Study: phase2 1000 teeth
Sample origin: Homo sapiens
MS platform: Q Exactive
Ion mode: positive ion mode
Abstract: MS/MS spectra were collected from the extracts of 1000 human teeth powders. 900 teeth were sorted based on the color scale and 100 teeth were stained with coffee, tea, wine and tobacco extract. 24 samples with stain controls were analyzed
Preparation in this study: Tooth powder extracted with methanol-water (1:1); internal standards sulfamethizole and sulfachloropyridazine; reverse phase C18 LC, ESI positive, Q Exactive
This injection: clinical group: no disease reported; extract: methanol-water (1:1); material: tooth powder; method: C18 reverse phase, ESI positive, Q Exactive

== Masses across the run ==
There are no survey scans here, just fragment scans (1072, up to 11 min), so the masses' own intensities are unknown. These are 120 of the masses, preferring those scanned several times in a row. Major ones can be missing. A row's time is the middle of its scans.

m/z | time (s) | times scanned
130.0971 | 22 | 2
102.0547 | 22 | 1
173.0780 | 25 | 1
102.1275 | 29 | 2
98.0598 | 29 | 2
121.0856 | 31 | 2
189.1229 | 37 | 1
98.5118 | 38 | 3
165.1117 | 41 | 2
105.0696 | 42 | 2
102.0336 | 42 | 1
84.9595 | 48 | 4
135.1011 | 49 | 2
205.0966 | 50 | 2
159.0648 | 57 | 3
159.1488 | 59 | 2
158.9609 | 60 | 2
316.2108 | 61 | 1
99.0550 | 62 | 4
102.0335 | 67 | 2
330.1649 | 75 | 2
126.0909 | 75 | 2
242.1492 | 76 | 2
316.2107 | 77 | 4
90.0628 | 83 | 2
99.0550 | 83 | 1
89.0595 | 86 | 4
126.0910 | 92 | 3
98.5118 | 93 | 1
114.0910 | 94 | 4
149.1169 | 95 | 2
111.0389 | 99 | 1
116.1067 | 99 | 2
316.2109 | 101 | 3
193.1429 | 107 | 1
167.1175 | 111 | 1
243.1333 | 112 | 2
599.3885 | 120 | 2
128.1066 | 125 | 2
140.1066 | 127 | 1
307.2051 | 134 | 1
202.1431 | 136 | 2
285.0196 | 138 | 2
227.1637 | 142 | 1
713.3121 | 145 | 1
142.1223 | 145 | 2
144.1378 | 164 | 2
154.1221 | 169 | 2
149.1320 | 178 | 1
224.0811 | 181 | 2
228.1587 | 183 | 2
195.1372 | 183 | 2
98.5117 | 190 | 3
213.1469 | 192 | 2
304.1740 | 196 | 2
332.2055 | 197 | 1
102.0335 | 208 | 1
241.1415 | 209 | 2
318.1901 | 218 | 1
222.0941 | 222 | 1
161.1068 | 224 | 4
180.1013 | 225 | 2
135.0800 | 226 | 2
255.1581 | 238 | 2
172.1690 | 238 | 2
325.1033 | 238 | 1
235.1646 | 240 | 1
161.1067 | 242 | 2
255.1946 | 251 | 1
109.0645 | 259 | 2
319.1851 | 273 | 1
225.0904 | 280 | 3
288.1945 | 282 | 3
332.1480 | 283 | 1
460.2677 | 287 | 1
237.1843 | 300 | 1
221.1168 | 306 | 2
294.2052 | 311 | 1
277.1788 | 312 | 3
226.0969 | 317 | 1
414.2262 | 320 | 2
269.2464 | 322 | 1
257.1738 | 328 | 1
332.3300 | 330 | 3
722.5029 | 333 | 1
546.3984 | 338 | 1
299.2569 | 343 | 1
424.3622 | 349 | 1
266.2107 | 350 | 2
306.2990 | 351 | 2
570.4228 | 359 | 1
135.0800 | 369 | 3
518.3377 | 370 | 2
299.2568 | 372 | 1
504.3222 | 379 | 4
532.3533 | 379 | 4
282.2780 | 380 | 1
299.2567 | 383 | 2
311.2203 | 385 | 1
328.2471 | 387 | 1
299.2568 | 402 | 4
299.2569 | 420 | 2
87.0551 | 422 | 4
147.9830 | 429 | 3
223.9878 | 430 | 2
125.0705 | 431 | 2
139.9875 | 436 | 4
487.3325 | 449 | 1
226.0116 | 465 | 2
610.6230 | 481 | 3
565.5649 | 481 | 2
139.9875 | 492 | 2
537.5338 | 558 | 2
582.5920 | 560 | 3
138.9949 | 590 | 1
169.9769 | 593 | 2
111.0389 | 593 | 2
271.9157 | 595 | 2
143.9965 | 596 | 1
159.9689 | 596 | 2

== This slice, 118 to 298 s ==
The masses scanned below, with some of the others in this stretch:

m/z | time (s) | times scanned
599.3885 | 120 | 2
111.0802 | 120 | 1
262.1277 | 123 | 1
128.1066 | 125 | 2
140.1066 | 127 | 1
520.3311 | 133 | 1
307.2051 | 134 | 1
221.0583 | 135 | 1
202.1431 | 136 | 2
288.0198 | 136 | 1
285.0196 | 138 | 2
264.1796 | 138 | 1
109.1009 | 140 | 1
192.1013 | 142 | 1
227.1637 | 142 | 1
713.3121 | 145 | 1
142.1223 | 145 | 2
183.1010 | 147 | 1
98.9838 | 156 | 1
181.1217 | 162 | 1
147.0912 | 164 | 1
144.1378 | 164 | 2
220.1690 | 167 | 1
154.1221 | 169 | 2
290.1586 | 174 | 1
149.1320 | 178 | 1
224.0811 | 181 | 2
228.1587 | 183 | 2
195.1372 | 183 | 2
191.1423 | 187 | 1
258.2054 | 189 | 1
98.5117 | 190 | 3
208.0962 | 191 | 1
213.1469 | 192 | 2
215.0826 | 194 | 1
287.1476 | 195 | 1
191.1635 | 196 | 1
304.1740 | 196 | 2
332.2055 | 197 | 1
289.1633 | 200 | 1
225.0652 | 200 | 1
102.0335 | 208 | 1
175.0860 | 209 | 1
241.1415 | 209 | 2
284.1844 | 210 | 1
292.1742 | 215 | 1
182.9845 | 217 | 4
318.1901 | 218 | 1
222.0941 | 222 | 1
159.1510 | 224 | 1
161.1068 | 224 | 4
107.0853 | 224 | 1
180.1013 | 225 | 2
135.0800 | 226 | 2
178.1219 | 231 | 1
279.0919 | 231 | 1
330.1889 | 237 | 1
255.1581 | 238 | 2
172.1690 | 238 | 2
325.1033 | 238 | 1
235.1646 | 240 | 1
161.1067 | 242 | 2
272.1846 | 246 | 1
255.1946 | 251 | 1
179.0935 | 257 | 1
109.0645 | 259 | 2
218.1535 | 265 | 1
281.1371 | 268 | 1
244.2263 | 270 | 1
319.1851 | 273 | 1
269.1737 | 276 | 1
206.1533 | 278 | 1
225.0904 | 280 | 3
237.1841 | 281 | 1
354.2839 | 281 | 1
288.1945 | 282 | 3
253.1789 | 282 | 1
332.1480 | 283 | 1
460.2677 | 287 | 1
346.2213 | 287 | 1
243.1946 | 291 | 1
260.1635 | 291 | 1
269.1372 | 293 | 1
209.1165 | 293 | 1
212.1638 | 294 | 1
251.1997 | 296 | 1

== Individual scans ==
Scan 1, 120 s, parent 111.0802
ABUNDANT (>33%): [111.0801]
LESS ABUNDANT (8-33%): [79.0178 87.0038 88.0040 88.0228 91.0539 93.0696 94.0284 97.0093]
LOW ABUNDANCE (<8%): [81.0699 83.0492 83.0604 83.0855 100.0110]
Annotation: Ion C7H11O+, likely [M+H]+ of C7H10O; structure open.

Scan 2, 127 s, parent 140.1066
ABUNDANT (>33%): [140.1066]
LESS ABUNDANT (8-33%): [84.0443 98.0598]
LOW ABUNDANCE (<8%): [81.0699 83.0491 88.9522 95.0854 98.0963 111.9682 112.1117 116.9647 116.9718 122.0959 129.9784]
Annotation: Ion C8H14NO+, likely [M+H]+ of C8H13NO; structure open.
Chance of each structure for C8H13NO [M+H]+:
heptanoyl cyanide, CCCCCCC(=O)C#N 6%
N-ethenylidenehexanamide, C=C=NC(=O)CCCCC 4%
not listed 90%
Peaks:
140.1066 precursor
122.0959 C8H12N+ (H2O lost)
112.1117 C7H14N+ (CO lost)
98.0963 C6H12N+ (C2H2O lost)
98.0598 C5H8NO+ (C3H6 lost)
95.0854 C7H11+ (CH3NO lost)
84.0443 C4H6NO+ (C4H8 lost)
83.0491 C5H7O+ (C3H7N lost)
81.0699 C6H9+ (C2H5NO lost)

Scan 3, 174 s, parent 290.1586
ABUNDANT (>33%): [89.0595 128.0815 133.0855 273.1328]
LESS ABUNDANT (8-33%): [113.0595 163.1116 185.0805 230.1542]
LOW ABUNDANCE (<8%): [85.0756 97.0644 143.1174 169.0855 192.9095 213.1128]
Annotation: Best ion formula, uncertain: C13H24NO6+.
Peaks:
273.1328 C13H21O6+ (NH3 lost)
185.0805 C9H13O4+ (C4H11NO2 lost)
163.1116 C11H15O+
133.0855 C6H13O3+ (C7H11NO3 lost)
113.0595 C6H9O2+ (C7H15NO4 lost)
97.0644 C6H9O+ (C7H15NO5 lost)
89.0595 C4H9O2+

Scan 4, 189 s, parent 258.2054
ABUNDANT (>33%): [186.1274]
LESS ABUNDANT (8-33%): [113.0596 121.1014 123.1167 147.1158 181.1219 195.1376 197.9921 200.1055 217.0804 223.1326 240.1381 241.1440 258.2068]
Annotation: Ion formula C14H28NO3+; adduct and structure open. This scan alone may not settle the call.

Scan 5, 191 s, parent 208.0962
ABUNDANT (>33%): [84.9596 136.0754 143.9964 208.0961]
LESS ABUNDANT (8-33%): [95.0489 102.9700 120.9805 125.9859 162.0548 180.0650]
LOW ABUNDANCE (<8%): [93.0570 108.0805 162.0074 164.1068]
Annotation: Ion C11H14NO3+, likely [M+H]+ of C11H13NO3; structure open.

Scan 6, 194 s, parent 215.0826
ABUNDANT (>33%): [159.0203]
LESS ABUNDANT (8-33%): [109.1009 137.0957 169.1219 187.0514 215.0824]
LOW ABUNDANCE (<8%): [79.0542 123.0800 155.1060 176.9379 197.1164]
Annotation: Tentatively diethoxyphosphorylbenzene, CCOP(=O)(OCC)c1ccccc1 (C10H15O3P, [M+H]+).
Chance of each structure for C10H15O3P [M+H]+:
diethoxyphosphorylbenzene, CCOP(=O)(OCC)c1ccccc1 53%
not listed 47%
Peaks:
215.0824 precursor
187.0514 C8H12O3P+ (C2H4 lost)
159.0203 C6H8O3P+ (C4H8 lost)
109.1009 C8H13+ (C2H3O3P lost)

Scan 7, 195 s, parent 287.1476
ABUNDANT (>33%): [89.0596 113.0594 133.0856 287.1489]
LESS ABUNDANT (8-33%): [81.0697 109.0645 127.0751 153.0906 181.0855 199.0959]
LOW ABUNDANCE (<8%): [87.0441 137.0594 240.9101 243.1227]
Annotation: Best ion formula, uncertain: C14H23O6+. This spectrum alone may not be enough to confirm it.
Peaks:
287.1489 precursor
243.1227 C12H19O5+ (C2H4O lost)
199.0959 C10H15O4+ (C4H8O2 lost)
181.0855 C10H13O3+ (C4H10O3 lost)
153.0906 C9H13O2+ (C5H10O4 lost)
137.0594 C8H9O2+ (C6H14O4 lost)
133.0856 C6H13O3+ (C8H10O3 lost)
127.0751 C7H11O2+ (C7H12O4 lost)
113.0594 C6H9O2+ (C8H14O4 lost)
109.0645 C7H9O+ (C7H14O5 lost)
89.0596 C4H9O2+ (C10H14O4 lost)
81.0697 C6H9+

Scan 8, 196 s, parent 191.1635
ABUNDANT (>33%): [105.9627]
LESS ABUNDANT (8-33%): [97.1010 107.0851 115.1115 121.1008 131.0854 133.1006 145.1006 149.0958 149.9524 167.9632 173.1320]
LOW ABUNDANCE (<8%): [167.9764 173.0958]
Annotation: Ion formula C10H23O3+; adduct and structure open. This scan alone may not settle the call. Some main peaks are unassigned, so the spectrum may be mixed.

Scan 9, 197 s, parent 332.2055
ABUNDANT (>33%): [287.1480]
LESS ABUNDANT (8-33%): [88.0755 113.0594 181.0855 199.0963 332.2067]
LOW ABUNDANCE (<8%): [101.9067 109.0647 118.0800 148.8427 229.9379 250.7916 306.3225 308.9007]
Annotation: Ion C16H30NO6+, likely [M+NH4]+ of C16H26O6; structure open. This scan alone may not settle the call.
Peaks:
332.2067 precursor
287.1480 C14H23O6+ (C2H7N lost)
199.0963 C10H15O4+ (C6H15NO2 lost)
181.0855 C10H13O3+
113.0594 C6H9O2+
109.0647 C7H9O+

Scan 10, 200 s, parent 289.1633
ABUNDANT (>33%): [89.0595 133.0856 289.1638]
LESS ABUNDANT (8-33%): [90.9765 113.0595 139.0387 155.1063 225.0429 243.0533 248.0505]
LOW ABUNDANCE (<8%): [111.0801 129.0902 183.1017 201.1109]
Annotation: Ion C14H25O6+, likely [M+H]+ of C14H24O6; structure open. This scan alone may not settle the call.
Peaks:
289.1638 precursor
201.1109 C10H17O4+ (C4H8O2 lost)
183.1017 C10H15O3+ (C4H10O3 lost)
155.1063 C9H15O2+ (C5H10O4 lost)
139.0387 C7H7O3+
133.0856 C6H13O3+ (C8H12O3 lost)
129.0902 C7H13O2+ (C7H12O4 lost)
113.0595 C6H9O2+ (C8H16O4 lost)
111.0801 C7H11O+ (C7H14O5 lost)
89.0595 C4H9O2+

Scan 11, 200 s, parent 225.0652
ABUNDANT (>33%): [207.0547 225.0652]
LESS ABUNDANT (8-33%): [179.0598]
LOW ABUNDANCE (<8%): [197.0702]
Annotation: [M+H]+ of C13H8N2O2, probably phenazine-1-carboxylic acid, O=C(O)c1cccc2nc3ccccc3nc12. Likely class: Diazanaphthalenes.
Chance of each structure for C13H8N2O2 [M+H]+:
phenazine-1-carboxylic acid, O=C(O)c1cccc2nc3ccccc3nc12 90%
not listed 10%
Peaks:
225.0652 precursor
207.0547 C13H7N2O+ (H2O lost)
179.0598 C12H7N2+ (CH2O2 lost)

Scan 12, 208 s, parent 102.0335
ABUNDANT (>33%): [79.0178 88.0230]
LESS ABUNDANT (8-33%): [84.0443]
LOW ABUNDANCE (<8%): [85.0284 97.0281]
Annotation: Best ion formula, uncertain: C7H4N+. This ion alone may not settle the call. Some main peaks are unassigned, so the spectrum may be mixed.

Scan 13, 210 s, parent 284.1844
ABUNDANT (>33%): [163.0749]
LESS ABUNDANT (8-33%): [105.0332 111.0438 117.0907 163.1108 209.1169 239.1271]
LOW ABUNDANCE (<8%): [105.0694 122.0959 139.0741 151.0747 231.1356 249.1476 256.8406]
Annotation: Best ion formula, uncertain: C15H26NO4+.
Chance of each structure for C15H22O4 [M+NH4]+:
2-(2-ethoxypropoxy)propyl benzoate, CCOC(C)COC(C)COC(=O)c1ccccc1 11%
not listed 89%
Peaks:
249.1476 C15H21O3+ (H2O + NH3 lost)
239.1271 C13H19O4+ (C2H7N lost)
209.1169 C12H17O3+ (C3H9NO lost)
163.1108 C11H15O+ (C4H11NO3 lost)
151.0747 C9H11O2+ (C6H15NO2 lost)
117.0907 C6H13O2+ (C9H13NO2 lost)
111.0438 C6H7O2+ (C9H19NO2 lost)
105.0332 C7H5O+

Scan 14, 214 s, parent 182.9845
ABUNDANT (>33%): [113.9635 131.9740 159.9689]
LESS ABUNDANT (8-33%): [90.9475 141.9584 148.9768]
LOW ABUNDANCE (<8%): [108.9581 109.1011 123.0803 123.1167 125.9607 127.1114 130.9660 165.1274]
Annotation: Reads as inorganic or metal-containing ion.

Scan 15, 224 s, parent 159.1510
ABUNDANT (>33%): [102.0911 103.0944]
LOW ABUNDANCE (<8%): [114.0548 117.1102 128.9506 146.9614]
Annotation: Not annotated.

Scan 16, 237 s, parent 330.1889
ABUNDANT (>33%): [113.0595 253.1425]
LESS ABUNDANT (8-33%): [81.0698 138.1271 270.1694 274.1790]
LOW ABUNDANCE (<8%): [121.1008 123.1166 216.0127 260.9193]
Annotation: Best ion formula, uncertain: C16H28NO6+. This ion alone may not settle the call.
Peaks:
270.1694 C14H24NO4+ (C2H4O2 lost)
253.1425 C14H21O4+ (C2H7NO2 lost)
138.1271 C9H16N+ (C7H12O6 lost)
123.1166 C9H15+
121.1008 C9H13+
113.0595 C6H9O2+
81.0698 C6H9+

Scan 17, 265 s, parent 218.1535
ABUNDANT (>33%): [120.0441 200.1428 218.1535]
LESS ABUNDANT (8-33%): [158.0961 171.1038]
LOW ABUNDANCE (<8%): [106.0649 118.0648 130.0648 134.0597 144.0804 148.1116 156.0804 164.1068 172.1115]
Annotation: Ion C14H20NO+, likely [M+H]+ of C14H19NO; structure open.
Peaks:
218.1535 precursor
200.1428 C14H18N+ (H2O lost)
172.1115 C12H14N+ (C2H6O lost)
171.1038 C12H13N+•
164.1068 C10H14NO+ (C4H6 lost)
158.0961 C11H12N+ (C3H8O lost)
156.0804 C11H10N+
148.1116 C10H14N+ (C4H6O lost)
144.0804 C10H10N+ (C4H10O lost)
134.0597 C8H8NO+ (C6H12 lost)
130.0648 C9H8N+ (C5H12O lost)
120.0441 C7H6NO+ (C7H14 lost)
118.0648 C8H8N+ (C6H12O lost)
106.0649 C7H8N+ (C7H12O lost)

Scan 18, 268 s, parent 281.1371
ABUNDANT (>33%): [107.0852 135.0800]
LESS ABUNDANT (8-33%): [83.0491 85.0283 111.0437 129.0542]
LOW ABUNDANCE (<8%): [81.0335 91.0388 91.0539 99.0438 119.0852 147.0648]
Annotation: Ion formula C15H21O5+; adduct and structure open.
Chance of each structure for C15H22O6 [M+H-H2O]+:
Cc1ccc(C2OC(CO)C(O)C(C(O)CO)O2)cc1C 9%
Cc1ccc(C2OCC(O)C(C(O)C(O)CO)O2)c(C)c1 5%
not listed 86%
Peaks:
147.0648 C6H11O4+ (C9H10O lost)
135.0800 C9H11O+ (C6H10O4 lost)
129.0542 C6H9O3+ (C9H12O2 lost)
119.0852 C9H11+ (C6H10O5 lost)
111.0437 C6H7O2+ (C9H14O3 lost)
107.0852 C8H11+ (C7H10O5 lost)
91.0388 C3H7O3+ (C12H14O2 lost)
85.0283 C4H5O2+ (C11H16O3 lost)
83.0491 C5H7O+ (C10H14O4 lost)
81.0335 C5H5O+

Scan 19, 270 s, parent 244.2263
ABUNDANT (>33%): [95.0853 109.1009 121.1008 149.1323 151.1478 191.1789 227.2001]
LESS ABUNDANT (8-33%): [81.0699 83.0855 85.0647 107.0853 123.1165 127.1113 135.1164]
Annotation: Ion formula C14H30NO2+; adduct and structure open.
Peaks:
227.2001 C14H27O2+ (NH3 lost)
191.1789 C14H23+ (2 H2O + NH3 lost)
151.1478 C11H19+
149.1323 C11H17+
127.1113 C8H15O+ (C6H15NO lost)
123.1165 C9H15+
121.1008 C9H13+
109.1009 C8H13+
107.0853 C8H11+
95.0853 C7H11+
85.0647 C5H9O+ (C9H21NO lost)
83.0855 C6H11+ (C8H19NO2 lost)
81.0699 C6H9+

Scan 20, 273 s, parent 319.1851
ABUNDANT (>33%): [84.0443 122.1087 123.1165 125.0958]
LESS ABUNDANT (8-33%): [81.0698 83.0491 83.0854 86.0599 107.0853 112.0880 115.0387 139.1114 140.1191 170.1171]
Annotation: C14H27N2O6+ fits the precursor's mass; [M+H]+ of C14H26N2O6. Structure not assigned.
Peaks:
170.1171 C9H16NO2+ (C5H11NO4 lost)
139.1114 C9H15O+ (C5H12N2O5 lost)
125.0958 C8H13O+ (C6H14N2O5 lost)
123.1165 C9H15+ (C5H12N2O6 lost)
115.0387 C5H7O3+
107.0853 C8H11+
86.0599 C4H8NO+
84.0443 C4H6NO+
83.0854 C6H11+
83.0491 C5H7O+
81.0698 C6H9+

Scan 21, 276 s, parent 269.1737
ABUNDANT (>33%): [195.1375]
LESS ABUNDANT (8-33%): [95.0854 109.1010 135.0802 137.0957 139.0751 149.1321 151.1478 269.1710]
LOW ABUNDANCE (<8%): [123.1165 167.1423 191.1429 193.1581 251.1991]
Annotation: Ion formula C15H25O4+; adduct and structure open.
Peaks:
269.1710 precursor
195.1375 C12H19O2+ (C3H6O2 lost)
193.1581 C13H21O+ (C2H4O3 lost)
191.1429 C13H19O+ (C2H6O3 lost)
167.1423 C11H19O+ (C4H6O3 lost)
151.1478 C11H19+ (C4H6O4 lost)
149.1321 C11H17+ (C4H8O4 lost)
139.0751 C8H11O2+ (C7H14O2 lost)
137.0957 C9H13O+ (C6H12O3 lost)
135.0802 C9H11O+ (C6H14O3 lost)
123.1165 C9H15+ (C6H10O4 lost)
109.1010 C8H13+ (C7H12O4 lost)
95.0854 C7H11+ (C8H14O4 lost)

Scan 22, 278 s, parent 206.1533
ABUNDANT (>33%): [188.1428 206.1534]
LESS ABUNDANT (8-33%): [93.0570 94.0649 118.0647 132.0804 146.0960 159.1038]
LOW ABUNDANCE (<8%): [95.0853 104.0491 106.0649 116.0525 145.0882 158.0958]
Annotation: Ion C13H20NO+, likely [M+H]+ of C13H19NO; structure open.
Peaks:
206.1534 precursor
188.1428 C13H18N+ (H2O lost)
158.0958 C11H12N+
146.0960 C10H12N+ (C3H8O lost)
132.0804 C9H10N+ (C4H10O lost)
118.0647 C8H8N+ (C5H12O lost)
106.0649 C7H8N+ (C6H12O lost)
104.0491 C7H6N+ (C6H14O lost)
95.0853 C7H11+ (C6H9NO lost)
94.0649 C6H8N+ (C7H12O lost)
93.0570 C6H7N+•

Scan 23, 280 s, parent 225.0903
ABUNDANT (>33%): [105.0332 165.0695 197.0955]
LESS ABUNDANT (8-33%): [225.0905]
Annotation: Ion formula C15H13O2+; adduct and structure open.
Peaks:
225.0905 precursor
197.0955 C14H13O+ (CO lost)
165.0695 C13H9+ (C2H4O2 lost)
105.0332 C7H5O+ (C8H8O lost)

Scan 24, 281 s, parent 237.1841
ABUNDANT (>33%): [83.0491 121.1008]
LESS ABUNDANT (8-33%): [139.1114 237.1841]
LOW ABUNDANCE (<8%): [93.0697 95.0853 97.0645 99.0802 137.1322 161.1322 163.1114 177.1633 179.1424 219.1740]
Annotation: Ion formula C15H25O2+; adduct and structure open.
Peaks:
237.1841 precursor
219.1740 C15H23O+ (H2O lost)
161.1322 C12H17+ (C3H8O2 lost)
139.1114 C9H15O+ (C6H10O lost)
137.1322 C10H17+ (C5H8O2 lost)
121.1008 C9H13+ (C6H12O2 lost)
99.0802 C6H11O+ (C9H14O lost)
93.0697 C7H9+ (C8H16O2 lost)
83.0491 C5H7O+ (C10H18O lost)

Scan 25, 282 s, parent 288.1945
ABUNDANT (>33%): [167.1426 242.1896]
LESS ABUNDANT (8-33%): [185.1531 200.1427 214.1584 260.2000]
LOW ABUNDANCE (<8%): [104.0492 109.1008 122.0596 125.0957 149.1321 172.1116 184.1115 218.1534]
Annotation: Ion formula C18H26NO2+; adduct and structure open.
Peaks:
260.2000 C17H26NO+ (CO lost)
242.1896 C17H24N+ (CH2O2 lost)
218.1534 C14H20NO+ (C4H6O lost)
214.1584 C15H20N+ (C3H6O2 lost)
200.1427 C14H18N+ (C4H8O2 lost)
185.1531 C11H21O2+ (C7H5N lost)
172.1116 C12H14N+ (C6H12O2 lost)
167.1426 C11H19O+ (C7H7NO lost)
149.1321 C11H17+ (C7H9NO2 lost)
125.0957 C8H13O+ (C10H13NO lost)

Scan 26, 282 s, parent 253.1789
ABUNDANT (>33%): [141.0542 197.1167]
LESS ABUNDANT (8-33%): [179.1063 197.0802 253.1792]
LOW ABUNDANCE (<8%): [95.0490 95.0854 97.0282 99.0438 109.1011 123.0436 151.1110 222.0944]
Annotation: Ion C15H25O3+, likely [M+H]+ of C15H24O3; structure open.
Peaks:
253.1792 precursor
197.1167 C11H17O3+ (C4H8 lost)
179.1063 C11H15O2+ (C4H10O lost)
141.0542 C7H9O3+ (C8H16 lost)
123.0436 C7H7O2+ (C8H18O lost)
97.0282 C5H5O2+ (C10H20O lost)

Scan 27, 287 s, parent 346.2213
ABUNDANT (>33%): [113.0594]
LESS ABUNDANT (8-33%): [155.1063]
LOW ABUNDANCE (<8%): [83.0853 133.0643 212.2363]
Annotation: Ion formula C17H32NO6+; adduct and structure open.
Peaks:
212.2363 C14H30N+ (C3H2O6 lost)
155.1063 C9H15O2+ (C8H17NO4 lost)
113.0594 C6H9O2+

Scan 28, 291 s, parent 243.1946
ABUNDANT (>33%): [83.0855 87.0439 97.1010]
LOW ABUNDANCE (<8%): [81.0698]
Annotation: Ion formula C14H27O3+; adduct and structure open.
Peaks:
97.1010 C7H13+ (C7H14O3 lost)
87.0439 C4H7O2+ (C10H20O lost)
83.0855 C6H11+ (C8H16O3 lost)
81.0698 C6H9+ (C8H18O3 lost)

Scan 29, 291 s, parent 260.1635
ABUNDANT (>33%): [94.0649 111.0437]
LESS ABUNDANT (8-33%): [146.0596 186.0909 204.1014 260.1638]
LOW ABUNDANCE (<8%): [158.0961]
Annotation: Ion C16H22NO2+, likely [M+H]+ of C16H21NO2; structure open. Likely class: Benzene and substituted derivatives.
Peaks:
260.1638 precursor
204.1014 C12H14NO2+ (C4H8 lost)
186.0909 C12H12NO+ (C4H10O lost)
158.0961 C11H12N+ (C5H10O2 lost)
146.0596 C9H8NO+ (C7H14O lost)
111.0437 C6H7O2+ (C10H15N lost)
94.0649 C6H8N+ (C10H14O2 lost)

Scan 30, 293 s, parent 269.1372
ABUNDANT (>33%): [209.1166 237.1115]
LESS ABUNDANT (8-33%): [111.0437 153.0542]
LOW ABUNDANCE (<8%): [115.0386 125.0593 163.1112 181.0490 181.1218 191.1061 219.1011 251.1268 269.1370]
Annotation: Ion formula C14H21O5+; adduct and structure open.
Peaks:
269.1370 precursor
237.1115 C13H17O4+ (CH4O lost)
209.1166 C12H17O3+ (C2H4O2 lost)
191.1061 C12H15O2+ (C2H6O3 lost)
181.1218 C11H17O2+ (C3H4O3 lost)
181.0490 C9H9O4+ (C5H12O lost)
153.0542 C8H9O3+ (C6H12O2 lost)
115.0386 C5H7O3+ (C9H14O2 lost)
111.0437 C6H7O2+ (C8H14O3 lost)

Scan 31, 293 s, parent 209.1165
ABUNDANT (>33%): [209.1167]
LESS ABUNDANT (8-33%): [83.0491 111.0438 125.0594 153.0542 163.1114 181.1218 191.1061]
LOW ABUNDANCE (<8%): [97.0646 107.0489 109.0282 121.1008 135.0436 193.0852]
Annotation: Ion formula C12H17O3+; adduct and structure open.
Peaks:
209.1167 precursor
193.0852 C11H13O3+ (CH4 lost)
191.1061 C12H15O2+ (H2O lost)
181.1218 C11H17O2+ (CO lost)
163.1114 C11H15O+ (CH2O2 lost)
153.0542 C8H9O3+ (C4H8 lost)
135.0436 C8H7O2+ (C4H10O lost)
125.0594 C7H9O2+ (C5H8O lost)
121.1008 C9H13+ (C3H4O3 lost)
111.0438 C6H7O2+ (C6H10O lost)
109.0282 C6H5O2+ (C6H12O lost)
107.0489 C7H7O+ (C5H10O2 lost)
97.0646 C6H9O+ (C6H8O2 lost)
83.0491 C5H7O+ (C7H10O2 lost)

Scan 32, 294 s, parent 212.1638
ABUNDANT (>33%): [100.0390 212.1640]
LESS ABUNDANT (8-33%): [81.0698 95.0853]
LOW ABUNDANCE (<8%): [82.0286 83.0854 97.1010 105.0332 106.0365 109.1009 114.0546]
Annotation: Ion formula C12H22NO2+; adduct and structure open.
Peaks:
212.1640 precursor
114.0546 C5H8NO2+ (C7H14 lost)
109.1009 C8H13+ (C4H9NO2 lost)
100.0390 C4H6NO2+ (C8H16 lost)
95.0853 C7H11+ (C5H11NO2 lost)
83.0854 C6H11+ (C6H11NO2 lost)
82.0286 C4H4NO+ (C8H18O lost)
81.0698 C6H9+ (C6H13NO2 lost)

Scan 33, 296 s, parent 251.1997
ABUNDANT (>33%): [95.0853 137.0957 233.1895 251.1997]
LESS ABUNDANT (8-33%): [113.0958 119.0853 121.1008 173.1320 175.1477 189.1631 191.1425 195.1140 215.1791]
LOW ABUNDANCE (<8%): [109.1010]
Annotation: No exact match. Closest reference: 5-hydroxyculmorin, CC1(C)C(O)CCC2(C)C3C(O)CC2(C)C(O)C31 ([M+H-H2O]+ 237.1849), shifted by +14.0157 (+CH2). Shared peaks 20, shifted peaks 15. That gives C16H27O2+. Probably one more CH2 (methylated form or homolog); the site is not known. Treat the relationship as a lead only.
Peaks:
251.1997 precursor
233.1895 C16H25O+ (H2O lost)
215.1791 C16H23+ (2 H2O lost)
189.1631 C14H21+ (C2H6O2 lost)
175.1477 C13H19+ (C3H8O2 lost)
173.1320 C13H17+
137.0957 C9H13O+ (C7H14O lost)
121.1008 C9H13+ (C7H14O2 lost)
119.0853 C9H11+ (C7H16O2 lost)
113.0958 C7H13O+ (C9H14O lost)
109.1010 C8H13+ (C8H14O2 lost)
95.0853 C7H11+ (C9H16O2 lost)

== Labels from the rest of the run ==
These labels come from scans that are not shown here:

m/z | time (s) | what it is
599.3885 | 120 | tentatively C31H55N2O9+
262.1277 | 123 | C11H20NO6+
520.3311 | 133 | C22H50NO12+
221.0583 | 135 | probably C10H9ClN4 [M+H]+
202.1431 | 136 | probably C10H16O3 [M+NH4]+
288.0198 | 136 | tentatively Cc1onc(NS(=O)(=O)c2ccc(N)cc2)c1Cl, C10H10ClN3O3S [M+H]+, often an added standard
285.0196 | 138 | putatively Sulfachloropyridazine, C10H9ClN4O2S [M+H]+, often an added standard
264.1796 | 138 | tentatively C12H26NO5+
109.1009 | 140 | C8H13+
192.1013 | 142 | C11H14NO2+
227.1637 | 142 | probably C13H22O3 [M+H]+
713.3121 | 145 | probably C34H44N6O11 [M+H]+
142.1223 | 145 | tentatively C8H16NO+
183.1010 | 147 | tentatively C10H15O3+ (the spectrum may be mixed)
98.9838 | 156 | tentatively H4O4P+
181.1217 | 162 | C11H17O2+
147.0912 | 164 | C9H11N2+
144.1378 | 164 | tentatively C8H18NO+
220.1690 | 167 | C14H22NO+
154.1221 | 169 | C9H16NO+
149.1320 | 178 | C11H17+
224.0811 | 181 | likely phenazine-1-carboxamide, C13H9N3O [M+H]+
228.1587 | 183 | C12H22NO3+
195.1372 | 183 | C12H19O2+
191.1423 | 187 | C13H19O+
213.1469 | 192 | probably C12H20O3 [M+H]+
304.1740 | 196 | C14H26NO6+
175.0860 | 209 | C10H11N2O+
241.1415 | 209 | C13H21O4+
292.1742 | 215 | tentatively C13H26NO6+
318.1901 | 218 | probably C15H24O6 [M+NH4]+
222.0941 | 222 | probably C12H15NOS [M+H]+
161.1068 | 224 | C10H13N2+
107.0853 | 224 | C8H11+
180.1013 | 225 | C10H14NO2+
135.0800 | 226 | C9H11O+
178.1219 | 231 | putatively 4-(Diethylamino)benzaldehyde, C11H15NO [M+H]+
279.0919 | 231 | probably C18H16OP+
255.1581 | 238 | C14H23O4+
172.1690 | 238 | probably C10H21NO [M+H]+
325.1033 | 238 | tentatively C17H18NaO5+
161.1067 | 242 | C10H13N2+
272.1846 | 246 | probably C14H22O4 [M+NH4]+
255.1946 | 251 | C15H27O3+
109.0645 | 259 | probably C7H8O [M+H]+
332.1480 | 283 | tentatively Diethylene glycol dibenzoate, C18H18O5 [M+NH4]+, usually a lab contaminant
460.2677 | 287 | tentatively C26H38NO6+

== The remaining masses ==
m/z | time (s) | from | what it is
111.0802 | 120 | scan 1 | probably C7H10O [M+H]+
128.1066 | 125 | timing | probably [M+NH4]+ of the molecule that gives 111.0802 (C7H10O)
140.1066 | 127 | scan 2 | probably C8H13NO [M+H]+
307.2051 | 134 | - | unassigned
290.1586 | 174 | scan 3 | tentatively C13H24NO6+
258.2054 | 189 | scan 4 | probably C14H28NO3+
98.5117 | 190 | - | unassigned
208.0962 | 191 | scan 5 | probably C11H13NO3 [M+H]+
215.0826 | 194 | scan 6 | tentatively diethoxyphosphorylbenzene, C10H15O3P [M+H]+
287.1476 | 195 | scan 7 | tentatively C14H23O6+
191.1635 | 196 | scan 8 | probably C10H23O3+ (the spectrum may be mixed)
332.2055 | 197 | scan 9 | probably C16H26O6 [M+NH4]+
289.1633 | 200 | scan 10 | probably C14H24O6 [M+H]+
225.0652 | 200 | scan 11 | likely phenazine-1-carboxylic acid, C13H8N2O2 [M+H]+
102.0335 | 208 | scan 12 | tentatively C7H4N+ (the spectrum may be mixed)
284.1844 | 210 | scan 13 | tentatively C15H26NO4+
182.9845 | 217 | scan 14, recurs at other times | probably an inorganic or metal-containing ion (perhaps background, or a peak's tail)
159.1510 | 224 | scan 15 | unassigned
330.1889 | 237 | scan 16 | tentatively C16H28NO6+
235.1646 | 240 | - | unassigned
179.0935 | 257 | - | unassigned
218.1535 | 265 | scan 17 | probably C14H19NO [M+H]+
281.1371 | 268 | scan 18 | C15H21O5+
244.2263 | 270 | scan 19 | C14H30NO2+
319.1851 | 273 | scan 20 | probably C14H26N2O6 [M+H]+
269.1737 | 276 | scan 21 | C15H25O4+
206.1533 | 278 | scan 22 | probably C13H19NO [M+H]+
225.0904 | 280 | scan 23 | C15H13O2+
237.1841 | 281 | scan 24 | C15H25O2+
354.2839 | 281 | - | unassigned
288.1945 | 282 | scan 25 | C18H26NO2+
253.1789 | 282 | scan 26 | probably C15H24O3 [M+H]+
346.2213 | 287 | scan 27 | C17H32NO6+
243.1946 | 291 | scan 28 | C14H27O3+
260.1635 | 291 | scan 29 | probably C16H21NO2 [M+H]+
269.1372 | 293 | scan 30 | C14H21O5+
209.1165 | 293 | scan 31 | C12H17O3+
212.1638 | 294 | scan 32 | C12H22NO2+
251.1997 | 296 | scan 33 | C16H27O2+

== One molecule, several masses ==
- At 120 s, 2 masses probably come from one molecule, C7H10O: 111.0802 [M+H]+ and 128.1066 [M+NH4]+.